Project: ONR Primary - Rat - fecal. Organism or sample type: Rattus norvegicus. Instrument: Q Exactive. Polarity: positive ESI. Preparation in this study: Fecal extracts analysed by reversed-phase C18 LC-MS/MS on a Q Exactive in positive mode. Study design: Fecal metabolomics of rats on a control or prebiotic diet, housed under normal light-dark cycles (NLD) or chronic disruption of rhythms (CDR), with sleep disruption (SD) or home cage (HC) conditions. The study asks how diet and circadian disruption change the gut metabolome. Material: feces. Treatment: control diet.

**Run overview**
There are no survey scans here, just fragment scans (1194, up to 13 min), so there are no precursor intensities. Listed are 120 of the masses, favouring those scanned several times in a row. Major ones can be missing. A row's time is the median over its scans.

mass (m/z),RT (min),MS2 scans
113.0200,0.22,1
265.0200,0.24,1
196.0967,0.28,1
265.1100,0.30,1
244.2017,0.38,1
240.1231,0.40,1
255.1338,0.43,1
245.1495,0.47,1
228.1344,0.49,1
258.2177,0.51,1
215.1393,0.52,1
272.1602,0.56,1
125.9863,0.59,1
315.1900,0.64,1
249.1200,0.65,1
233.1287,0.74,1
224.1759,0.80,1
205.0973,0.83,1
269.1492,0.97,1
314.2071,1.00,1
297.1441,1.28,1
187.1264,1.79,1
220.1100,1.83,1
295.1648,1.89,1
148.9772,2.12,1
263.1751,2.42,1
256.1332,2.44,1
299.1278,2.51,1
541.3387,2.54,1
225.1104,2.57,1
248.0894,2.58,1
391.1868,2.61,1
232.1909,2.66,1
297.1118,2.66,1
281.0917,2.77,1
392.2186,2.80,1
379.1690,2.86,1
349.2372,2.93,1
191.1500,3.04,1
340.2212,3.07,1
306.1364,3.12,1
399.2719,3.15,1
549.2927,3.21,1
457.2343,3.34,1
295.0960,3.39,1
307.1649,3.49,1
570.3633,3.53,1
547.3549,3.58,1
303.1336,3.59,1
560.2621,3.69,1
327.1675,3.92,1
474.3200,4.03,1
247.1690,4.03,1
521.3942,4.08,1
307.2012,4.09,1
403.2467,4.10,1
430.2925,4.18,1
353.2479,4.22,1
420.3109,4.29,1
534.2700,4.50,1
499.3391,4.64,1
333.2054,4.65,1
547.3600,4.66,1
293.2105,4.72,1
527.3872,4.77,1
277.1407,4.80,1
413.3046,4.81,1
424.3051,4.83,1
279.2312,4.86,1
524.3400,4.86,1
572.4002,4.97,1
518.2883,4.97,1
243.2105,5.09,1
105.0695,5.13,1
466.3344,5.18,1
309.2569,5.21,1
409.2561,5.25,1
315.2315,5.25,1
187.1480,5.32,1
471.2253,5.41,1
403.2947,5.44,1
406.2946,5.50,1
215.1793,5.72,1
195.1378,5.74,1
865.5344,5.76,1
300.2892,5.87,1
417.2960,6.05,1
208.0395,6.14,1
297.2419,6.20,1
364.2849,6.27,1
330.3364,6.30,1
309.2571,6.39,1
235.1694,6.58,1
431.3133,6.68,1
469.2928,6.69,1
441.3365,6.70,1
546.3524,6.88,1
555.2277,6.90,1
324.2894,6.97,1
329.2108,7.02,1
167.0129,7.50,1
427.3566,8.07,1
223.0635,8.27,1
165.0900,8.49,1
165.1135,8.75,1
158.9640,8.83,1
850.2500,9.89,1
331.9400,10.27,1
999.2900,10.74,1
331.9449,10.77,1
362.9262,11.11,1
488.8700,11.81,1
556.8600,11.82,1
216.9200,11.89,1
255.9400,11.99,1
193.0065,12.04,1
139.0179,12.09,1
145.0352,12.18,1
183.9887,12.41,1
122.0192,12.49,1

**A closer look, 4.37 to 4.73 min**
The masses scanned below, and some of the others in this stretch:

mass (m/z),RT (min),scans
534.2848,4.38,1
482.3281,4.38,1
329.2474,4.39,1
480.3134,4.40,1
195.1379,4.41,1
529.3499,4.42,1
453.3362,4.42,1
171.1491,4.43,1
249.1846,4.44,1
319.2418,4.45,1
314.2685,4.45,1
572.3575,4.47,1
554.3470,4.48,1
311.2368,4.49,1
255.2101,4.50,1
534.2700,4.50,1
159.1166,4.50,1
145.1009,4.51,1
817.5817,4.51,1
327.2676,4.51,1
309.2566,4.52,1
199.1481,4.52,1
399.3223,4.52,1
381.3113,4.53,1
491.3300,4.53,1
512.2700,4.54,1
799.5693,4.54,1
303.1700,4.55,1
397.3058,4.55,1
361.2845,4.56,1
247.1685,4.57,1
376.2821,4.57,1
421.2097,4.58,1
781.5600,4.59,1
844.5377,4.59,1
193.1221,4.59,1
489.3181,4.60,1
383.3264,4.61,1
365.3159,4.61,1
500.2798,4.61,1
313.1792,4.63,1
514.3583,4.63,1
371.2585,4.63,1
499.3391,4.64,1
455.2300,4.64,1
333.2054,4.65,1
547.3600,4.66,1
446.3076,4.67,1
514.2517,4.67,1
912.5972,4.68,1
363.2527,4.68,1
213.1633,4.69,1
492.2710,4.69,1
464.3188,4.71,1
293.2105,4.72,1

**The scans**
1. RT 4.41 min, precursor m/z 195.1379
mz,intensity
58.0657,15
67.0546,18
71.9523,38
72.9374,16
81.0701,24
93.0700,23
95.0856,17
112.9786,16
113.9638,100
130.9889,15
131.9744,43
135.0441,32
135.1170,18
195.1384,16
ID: Tentative composition C12H19O2+. Much of the strong signal is not assigned to this ion.

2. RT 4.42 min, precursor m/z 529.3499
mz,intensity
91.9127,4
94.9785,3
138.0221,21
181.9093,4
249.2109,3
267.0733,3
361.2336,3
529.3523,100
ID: Composition C30H50NaO6+; not identified further. This scan alone may not settle the call.

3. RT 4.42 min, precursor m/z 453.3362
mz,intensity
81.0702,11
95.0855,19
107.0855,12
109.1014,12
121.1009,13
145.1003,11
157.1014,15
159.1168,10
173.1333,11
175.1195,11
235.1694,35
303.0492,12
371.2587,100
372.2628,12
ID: Composition C30H45O3+; not identified further. Estimated probability 0.90.
Assigned peaks:
m/z 371.2587 C24H35O3+
m/z 235.1694 C15H23O2+
m/z 173.1333 C13H17+
m/z 159.1168 C12H15+
m/z 157.1014 C12H13+
m/z 121.1009 C9H13+
m/z 109.1014 C8H13+
m/z 107.0855 C8H11+
m/z 95.0855 C7H11+
m/z 81.0702 C6H9+

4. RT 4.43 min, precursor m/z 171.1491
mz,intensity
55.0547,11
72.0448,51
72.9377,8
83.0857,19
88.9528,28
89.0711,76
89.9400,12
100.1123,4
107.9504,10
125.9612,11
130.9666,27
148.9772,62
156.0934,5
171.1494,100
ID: Composition C9H19N2O+; not identified further.

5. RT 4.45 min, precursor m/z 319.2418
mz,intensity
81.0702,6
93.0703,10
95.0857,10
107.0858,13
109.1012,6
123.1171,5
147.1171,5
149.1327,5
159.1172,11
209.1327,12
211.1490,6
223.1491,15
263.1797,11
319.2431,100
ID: Tentative composition C24H31+. Another ion of the same compound would help confirm this. Estimated probability 0.80.
Assigned peaks:
m/z 319.2431 C24H31+ (precursor)
m/z 263.1797 C20H23+
m/z 223.1491 C17H19+
m/z 211.1490 C16H19+
m/z 209.1327 C16H17+
m/z 159.1172 C12H15+
m/z 149.1327 C11H17+
m/z 147.1171 C11H15+
m/z 123.1171 C9H15+
m/z 109.1012 C8H13+
m/z 107.0858 C8H11+
m/z 95.0857 C7H11+
m/z 93.0703 C7H9+
m/z 81.0702 C6H9+

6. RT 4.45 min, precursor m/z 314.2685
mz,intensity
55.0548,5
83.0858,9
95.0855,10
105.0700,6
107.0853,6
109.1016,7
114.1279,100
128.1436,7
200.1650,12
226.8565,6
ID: Tentative composition C18H36NO3+. Estimated probability 0.90.
Assigned peaks:
m/z 200.1650 C11H22NO2+
m/z 128.1436 C8H18N+
m/z 114.1279 C7H16N+
m/z 109.1016 C8H13+
m/z 107.0853 C8H11+
m/z 105.0700 C8H9+
m/z 95.0855 C7H11+
m/z 83.0858 C6H11+
m/z 55.0548 C4H7+

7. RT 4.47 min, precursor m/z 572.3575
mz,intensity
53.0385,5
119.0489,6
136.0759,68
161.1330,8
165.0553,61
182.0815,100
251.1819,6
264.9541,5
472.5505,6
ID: Ion C33H50NO7+, likely [M+H]+ of C33H49NO7; structure open. Estimated probability 0.96.
Assigned peaks:
m/z 182.0815 C9H12NO3+
m/z 165.0553 C9H9O3+
m/z 161.1330 C12H17+
m/z 136.0759 C8H10NO+
m/z 119.0489 C8H7O+
m/z 53.0385 C4H5+

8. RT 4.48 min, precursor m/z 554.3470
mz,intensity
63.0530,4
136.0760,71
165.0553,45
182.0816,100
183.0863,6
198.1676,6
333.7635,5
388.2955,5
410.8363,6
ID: Elutes with scan 7, and together they fit one molecule, C33H49NO7, as [M+H]+ there and [M+H-H2O]+ here. That would make the ion C33H48NO6+.
Assigned peaks:
m/z 182.0816 C9H12NO3+
m/z 165.0553 C9H9O3+
m/z 136.0760 C8H10NO+
Ranked candidates for C33H47NO6 [M+H]+:
0.45 7-oxotyrosinolithocholic acid, CC(CCC(=O)NC(Cc1ccc(O)cc1)C(=O)O)C1CCC2C3C(=O)CC4CC(O)CCC4(C)C3CCC12C
0.06 CC(CCC(=O)NC(Cc1ccc(O)cc1)C(=O)O)C1CCC2C3CC(=O)C4CC(O)CCC4(C)C3CCC12C (in silico)
0.49 none of these

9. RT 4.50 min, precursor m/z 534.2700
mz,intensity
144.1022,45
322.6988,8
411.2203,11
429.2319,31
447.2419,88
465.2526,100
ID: Fragments with one fitting formula: 144.1022 C7H14NO2+. Ranked ion formulas (unconfirmed): C23H45NNaO9S+, score 0.10.

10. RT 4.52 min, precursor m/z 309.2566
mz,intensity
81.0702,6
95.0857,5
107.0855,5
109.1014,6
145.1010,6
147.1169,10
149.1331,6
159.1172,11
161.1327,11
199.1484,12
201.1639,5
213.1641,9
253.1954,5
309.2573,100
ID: Tentative composition C23H33+. Another ion of the same compound would help confirm this. Estimated probability 0.88.
Assigned peaks:
m/z 309.2573 C23H33+ (precursor)
m/z 253.1954 C19H25+
m/z 213.1641 C16H21+
m/z 201.1639 C15H21+
m/z 199.1484 C15H19+
m/z 161.1327 C12H17+
m/z 159.1172 C12H15+
m/z 149.1331 C11H17+
m/z 147.1169 C11H15+
m/z 145.1010 C11H13+
m/z 109.1014 C8H13+
m/z 107.0855 C8H11+
m/z 95.0857 C7H11+
m/z 81.0702 C6H9+

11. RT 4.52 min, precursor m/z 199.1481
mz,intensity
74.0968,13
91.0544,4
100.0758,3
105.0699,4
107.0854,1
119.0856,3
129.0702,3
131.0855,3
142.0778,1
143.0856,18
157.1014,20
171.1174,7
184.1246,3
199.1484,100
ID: Tentative composition C15H19+. Estimated probability 0.64.
Assigned peaks:
m/z 199.1484 C15H19+ (precursor)
m/z 184.1246 C14H16+•
m/z 171.1174 C13H15+
m/z 157.1014 C12H13+
m/z 143.0856 C11H11+
m/z 131.0855 C10H11+
m/z 129.0702 C10H9+
m/z 119.0856 C9H11+
m/z 107.0854 C8H11+
m/z 105.0699 C8H9+
m/z 91.0544 C7H7+

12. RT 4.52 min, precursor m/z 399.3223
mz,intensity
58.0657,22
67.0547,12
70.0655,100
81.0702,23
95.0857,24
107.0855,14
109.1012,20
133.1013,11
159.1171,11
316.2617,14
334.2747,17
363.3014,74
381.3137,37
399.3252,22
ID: Ion C22H43N2O4+, likely [M+H]+ of C22H42N2O4; structure open. Estimated probability 0.92.
Assigned peaks:
m/z 399.3252 C22H43N2O4+ (precursor)
m/z 363.3014 C22H39N2O2+
m/z 334.2747 C21H36NO2+
m/z 159.1171 C12H15+
m/z 133.1013 C10H13+
m/z 109.1012 C8H13+
m/z 107.0855 C8H11+
m/z 95.0857 C7H11+
m/z 81.0702 C6H9+
m/z 70.0655 C4H8N+
m/z 67.0547 C5H7+
m/z 58.0657 C3H8N+

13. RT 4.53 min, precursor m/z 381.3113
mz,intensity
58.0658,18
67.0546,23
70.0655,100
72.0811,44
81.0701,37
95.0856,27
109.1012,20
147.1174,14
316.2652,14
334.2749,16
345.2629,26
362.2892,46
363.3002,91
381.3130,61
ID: Appears at about the same time as scan 12, and the two masses fit one molecule, C22H42N2O4, as [M+H]+ there and [M+H-H2O]+ here. That would make the ion C22H41N2O3+.
Assigned peaks:
m/z 381.3130 C22H41N2O3+ (precursor)
m/z 363.3002 C22H39N2O2+
m/z 334.2749 C21H36NO2+
m/z 316.2652 C21H34NO+
m/z 147.1174 C11H15+
m/z 109.1012 C8H13+
m/z 95.0856 C7H11+
m/z 81.0701 C6H9+
m/z 72.0811 C4H10N+
m/z 70.0655 C4H8N+
m/z 67.0546 C5H7+
m/z 58.0658 C3H8N+

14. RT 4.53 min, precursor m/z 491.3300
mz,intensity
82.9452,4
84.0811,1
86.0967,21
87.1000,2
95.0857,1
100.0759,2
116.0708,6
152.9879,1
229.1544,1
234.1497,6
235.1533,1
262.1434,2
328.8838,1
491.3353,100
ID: Fragments with one fitting formula: 116.0708 C5H10NO2+, 100.0759 C5H10NO+, 95.0857 C7H11+, 86.0967 C5H12N+, 84.0811 C5H10N+. Ranked ion formulas (unconfirmed): C28H47N2O3S+, score 0.28.

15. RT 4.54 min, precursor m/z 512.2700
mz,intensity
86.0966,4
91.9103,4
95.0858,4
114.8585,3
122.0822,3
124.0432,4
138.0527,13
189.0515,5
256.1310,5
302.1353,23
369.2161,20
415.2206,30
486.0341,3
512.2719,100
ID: Ion C26H39N3NaO6+, likely [M+Na]+ of C26H39N3O6; structure open. Estimated probability 0.94.
Assigned peaks:
m/z 512.2719 C26H39N3NaO6+ (precursor)
m/z 415.2206 C21H32N2NaO5+
m/z 302.1353 C12H20N3O6+
m/z 256.1310 C14H19NNaO2+
m/z 138.0527 C5H9NNaO2+
m/z 122.0822 C4H12NO3+
m/z 95.0858 C7H11+
m/z 86.0966 C5H12N+

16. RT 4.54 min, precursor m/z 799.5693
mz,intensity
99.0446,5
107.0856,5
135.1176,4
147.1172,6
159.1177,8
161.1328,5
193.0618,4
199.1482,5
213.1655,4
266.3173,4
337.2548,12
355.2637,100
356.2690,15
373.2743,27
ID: Fragments with one fitting formula: 161.1328 C12H17+, 147.1172 C11H15+.

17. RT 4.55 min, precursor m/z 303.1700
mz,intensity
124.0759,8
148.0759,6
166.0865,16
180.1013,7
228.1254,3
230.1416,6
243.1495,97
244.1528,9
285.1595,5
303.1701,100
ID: Tentatively CCC1=C(C)C(=O)NC1=Cc1[nH]c(C)c(CCC(=O)O)c1C or a related isomer (C17H22N2O3, [M+H]+). Estimated probability 0.52.
Assigned peaks:
m/z 303.1701 C17H23N2O3+ (precursor)
m/z 285.1595 C17H21N2O2+
m/z 243.1495 C15H19N2O+
m/z 180.1013 C10H14NO2+
m/z 166.0865 C9H12NO2+
m/z 148.0759 C9H10NO+
m/z 124.0759 C7H10NO+
Ranked candidates for C17H22N2O3 [M+H]+:
0.29 CCC1=C(C)C(=O)NC1=Cc1[nH]c(C)c(CCC(=O)O)c1C
0.05 CCC1=C(CC)C(=Cc2[nH]cc(CCC(=O)O)c2C)NC1=O
0.04 CCC1=C(C)C(=O)NC1=Cc1cc(C)c(CCCC(=O)O)[nH]1
0.62 none of these

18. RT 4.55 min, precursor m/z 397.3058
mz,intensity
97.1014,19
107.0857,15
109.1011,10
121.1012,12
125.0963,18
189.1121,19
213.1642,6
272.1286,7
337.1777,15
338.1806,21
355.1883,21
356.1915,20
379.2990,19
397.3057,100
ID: Tentative composition C22H41N2O4+. Estimated probability 0.55.
Assigned peaks:
m/z 397.3057 C22H41N2O4+ (precursor)
m/z 213.1642 C16H21+
m/z 189.1121 C9H17O4+
m/z 125.0963 C8H13O+
m/z 121.1012 C9H13+
m/z 109.1011 C8H13+
m/z 107.0857 C8H11+
m/z 97.1014 C7H13+

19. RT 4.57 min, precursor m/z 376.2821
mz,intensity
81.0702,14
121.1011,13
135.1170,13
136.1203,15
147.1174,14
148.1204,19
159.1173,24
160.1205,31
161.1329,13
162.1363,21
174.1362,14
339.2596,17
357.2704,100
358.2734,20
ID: Tentative composition C23H38NO3+. Much of the strong signal is not assigned to this ion.

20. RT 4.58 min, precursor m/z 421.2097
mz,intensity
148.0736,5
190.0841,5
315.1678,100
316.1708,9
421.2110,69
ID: Ion C23H30N2NaO4+, likely [M+Na]+ of C23H30N2O4; structure open. Estimated probability 0.76.
Assigned peaks:
m/z 421.2110 C23H30N2NaO4+ (precursor)
m/z 315.1678 C16H24N2NaO3+
m/z 190.0841 C9H13NNaO2+
m/z 148.0736 C7H11NNaO+

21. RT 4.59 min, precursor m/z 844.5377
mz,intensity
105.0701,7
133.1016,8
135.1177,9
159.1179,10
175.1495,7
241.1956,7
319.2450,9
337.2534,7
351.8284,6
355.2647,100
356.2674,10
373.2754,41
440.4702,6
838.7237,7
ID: Fragments with one fitting formula: 135.1177 C10H15+, 133.1016 C10H13+, 105.0701 C8H9+.

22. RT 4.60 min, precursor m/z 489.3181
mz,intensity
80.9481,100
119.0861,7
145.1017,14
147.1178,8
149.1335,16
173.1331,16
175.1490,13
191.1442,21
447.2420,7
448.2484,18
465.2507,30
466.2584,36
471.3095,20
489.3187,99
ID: Composition C27H46NaO6+; not identified further. This scan alone may not settle the call.

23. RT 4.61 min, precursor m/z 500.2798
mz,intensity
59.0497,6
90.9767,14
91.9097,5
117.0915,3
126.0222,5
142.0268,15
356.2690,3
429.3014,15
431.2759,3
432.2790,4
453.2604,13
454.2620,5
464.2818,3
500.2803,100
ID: Composition C27H43NNaO4S+; not identified further. Another ion of the same compound would help confirm this.

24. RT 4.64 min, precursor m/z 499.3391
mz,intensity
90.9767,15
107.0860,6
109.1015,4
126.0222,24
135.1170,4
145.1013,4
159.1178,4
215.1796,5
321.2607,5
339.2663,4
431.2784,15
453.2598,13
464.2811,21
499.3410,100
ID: Neutral losses: C5H8 to 431.2784. Fragments with one fitting formula: 145.1013 C11H13+, 135.1170 C10H15+, 109.1015 C8H13+, 107.0860 C8H11+.

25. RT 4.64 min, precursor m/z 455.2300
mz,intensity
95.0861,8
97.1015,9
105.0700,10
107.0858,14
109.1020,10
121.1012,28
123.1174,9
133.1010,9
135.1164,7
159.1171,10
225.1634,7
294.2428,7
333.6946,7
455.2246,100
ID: Fragments with one fitting formula: 159.1171 C12H15+, 135.1164 C10H15+, 133.1010 C10H13+, 123.1174 C9H15+, 121.1012 C9H13+, 109.1020 C8H13+, 107.0858 C8H11+, 105.0700 C8H9+, 97.1015 C7H13+, 95.0861 C7H11+.

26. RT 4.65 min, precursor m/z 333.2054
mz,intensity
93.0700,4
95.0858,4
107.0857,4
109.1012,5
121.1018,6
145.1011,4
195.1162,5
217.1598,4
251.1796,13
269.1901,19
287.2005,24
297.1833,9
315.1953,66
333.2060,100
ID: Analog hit: a known compound | C=CC1(C)CC(O)C2(CCC3C(C)(C(=O)O)CCCC3(C)C2=O)C1 | [M+H]+ | delta -2.0157 | -H2. Ion C20H29O4+, neutral C20H28O4. The scaffold is a hypothesis.
Assigned peaks:
m/z 333.2060 C20H29O4+ (precursor)
m/z 315.1953 C20H27O3+
m/z 287.2005 C19H27O2+
m/z 269.1901 C19H25O+
m/z 251.1796 C19H23+
m/z 145.1011 C11H13+
m/z 121.1018 C9H13+
m/z 109.1012 C8H13+
m/z 107.0857 C8H11+

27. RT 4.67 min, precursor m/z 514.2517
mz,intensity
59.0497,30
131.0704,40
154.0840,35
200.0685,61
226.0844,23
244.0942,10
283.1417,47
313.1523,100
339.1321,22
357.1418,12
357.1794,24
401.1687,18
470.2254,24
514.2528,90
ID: Ion C25H37N3NaO7+, likely [M+Na]+ of C25H37N3O7; structure open. Another ion of the same compound would help confirm this. Estimated probability 0.72.
Assigned peaks:
m/z 514.2528 C25H37N3NaO7+ (precursor)
m/z 470.2254 C23H33N3NaO6+
m/z 401.1687 C19H26N2NaO6+
m/z 357.1794 C18H26N2NaO4+
m/z 357.1418 C17H22N2NaO5+
m/z 339.1321 C17H20N2NaO4+
m/z 313.1523 C16H22N2NaO3+
m/z 283.1417 C15H20N2NaO2+
m/z 244.0942 C12H15NNaO3+
m/z 226.0844 C12H13NNaO2+
m/z 200.0685 C10H11NNaO2+
m/z 154.0840 C6H13NNaO2+
m/z 131.0704 C6H11O3+
m/z 59.0497 C3H7O+

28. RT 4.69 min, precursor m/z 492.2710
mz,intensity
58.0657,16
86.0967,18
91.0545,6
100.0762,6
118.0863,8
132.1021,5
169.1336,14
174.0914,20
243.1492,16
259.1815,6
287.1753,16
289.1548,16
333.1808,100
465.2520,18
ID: Elutes with scan 27, and the two masses fit one molecule, C25H37N3O7, as [M+Na]+ there and [M+H]+ here. So this ion is probably C25H38N3O7+.
Assigned peaks:
m/z 333.1808 C18H25N2O4+
m/z 289.1548 C16H21N2O3+
m/z 287.1753 C17H23N2O2+
m/z 259.1815 C16H23N2O+
m/z 243.1492 C15H19N2O+
m/z 174.0914 C11H12NO+
m/z 169.1336 C9H17N2O+
m/z 132.1021 C6H14NO2+
m/z 118.0863 C5H12NO2+
m/z 100.0762 C5H10NO+
m/z 91.0545 C7H7+
m/z 86.0967 C5H12N+
m/z 58.0657 C3H8N+

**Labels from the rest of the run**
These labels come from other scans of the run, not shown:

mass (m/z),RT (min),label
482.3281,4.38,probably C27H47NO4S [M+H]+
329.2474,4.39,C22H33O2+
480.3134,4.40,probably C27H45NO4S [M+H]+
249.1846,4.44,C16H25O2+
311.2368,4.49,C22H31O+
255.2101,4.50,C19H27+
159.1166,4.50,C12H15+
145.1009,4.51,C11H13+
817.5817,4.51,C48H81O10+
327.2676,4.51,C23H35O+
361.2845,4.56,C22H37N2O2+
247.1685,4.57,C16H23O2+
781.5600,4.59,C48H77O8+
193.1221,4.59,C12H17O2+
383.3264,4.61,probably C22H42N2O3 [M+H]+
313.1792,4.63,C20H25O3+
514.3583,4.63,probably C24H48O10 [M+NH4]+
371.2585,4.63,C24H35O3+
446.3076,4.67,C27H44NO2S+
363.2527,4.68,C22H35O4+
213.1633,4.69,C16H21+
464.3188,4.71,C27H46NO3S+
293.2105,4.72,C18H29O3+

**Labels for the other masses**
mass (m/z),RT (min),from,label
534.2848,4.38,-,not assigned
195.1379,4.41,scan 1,tentatively C12H19O2+ (the spectrum may be mixed)
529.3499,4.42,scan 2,probably C30H50NaO6+
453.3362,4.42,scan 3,C30H45O3+
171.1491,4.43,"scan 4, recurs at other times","probably C9H19N2O+ (perhaps background, or a peak's tail)"
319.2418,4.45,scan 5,tentatively C24H31+
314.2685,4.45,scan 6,tentatively C18H36NO3+
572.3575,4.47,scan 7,probably C33H49NO7 [M+H]+
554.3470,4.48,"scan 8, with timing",probably [M+H-H2O]+ of the molecule that gives 572.3575 (C33H49NO7)
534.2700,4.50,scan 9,not assigned
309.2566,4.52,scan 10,tentatively C23H33+
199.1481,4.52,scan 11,tentatively C15H19+
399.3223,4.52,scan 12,probably C22H42N2O4 [M+H]+
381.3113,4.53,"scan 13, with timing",probably [M+H-H2O]+ of the molecule that gives 399.3223 (C22H42N2O4)
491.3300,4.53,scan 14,not assigned
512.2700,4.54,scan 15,probably C26H39N3O6 [M+Na]+
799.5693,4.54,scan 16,not assigned
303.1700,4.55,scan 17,"tentatively CCC1=C(C)C(=O)NC1=Cc1[nH]c(C)c(CCC(=O)O)c1C or an isomer, C17H22N2O3 [M+H]+"
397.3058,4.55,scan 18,tentatively C22H41N2O4+
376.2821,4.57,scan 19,tentatively C23H38NO3+ (the spectrum may be mixed)
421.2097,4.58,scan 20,probably C23H30N2O4 [M+Na]+
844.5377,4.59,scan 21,not assigned
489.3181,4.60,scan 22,probably C27H46NaO6+
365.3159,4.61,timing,probably [M+H-H2O]+ of the molecule that gives 383.3264 (C22H42N2O3)
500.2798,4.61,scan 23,probably C27H43NNaO4S+
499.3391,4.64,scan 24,not assigned
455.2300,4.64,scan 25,not assigned
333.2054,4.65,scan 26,probably C20H28O4 [M+H]+
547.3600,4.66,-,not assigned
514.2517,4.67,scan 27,probably C25H37N3O7 [M+Na]+
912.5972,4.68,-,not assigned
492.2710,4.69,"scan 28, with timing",probably [M+H]+ of the molecule that gives 514.2517 (C25H37N3O7)

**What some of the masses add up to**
- At 4.47 min, 2 masses probably come from one molecule, C33H49NO7: 572.3575 [M+H]+ and 554.3470 [M+H-H2O]+.
- At 4.52 min, 2 masses probably come from one molecule, C22H42N2O4: 399.3223 [M+H]+ and 381.3113 [M+H-H2O]+.
- At 4.61 min, 2 masses probably come from one molecule, C22H42N2O3: 383.3264 [M+H]+ and 365.3159 [M+H-H2O]+.
- At 4.67 min, 2 masses probably come from one molecule, C25H37N3O7: 514.2517 [M+Na]+ and 492.2710 [M+H]+.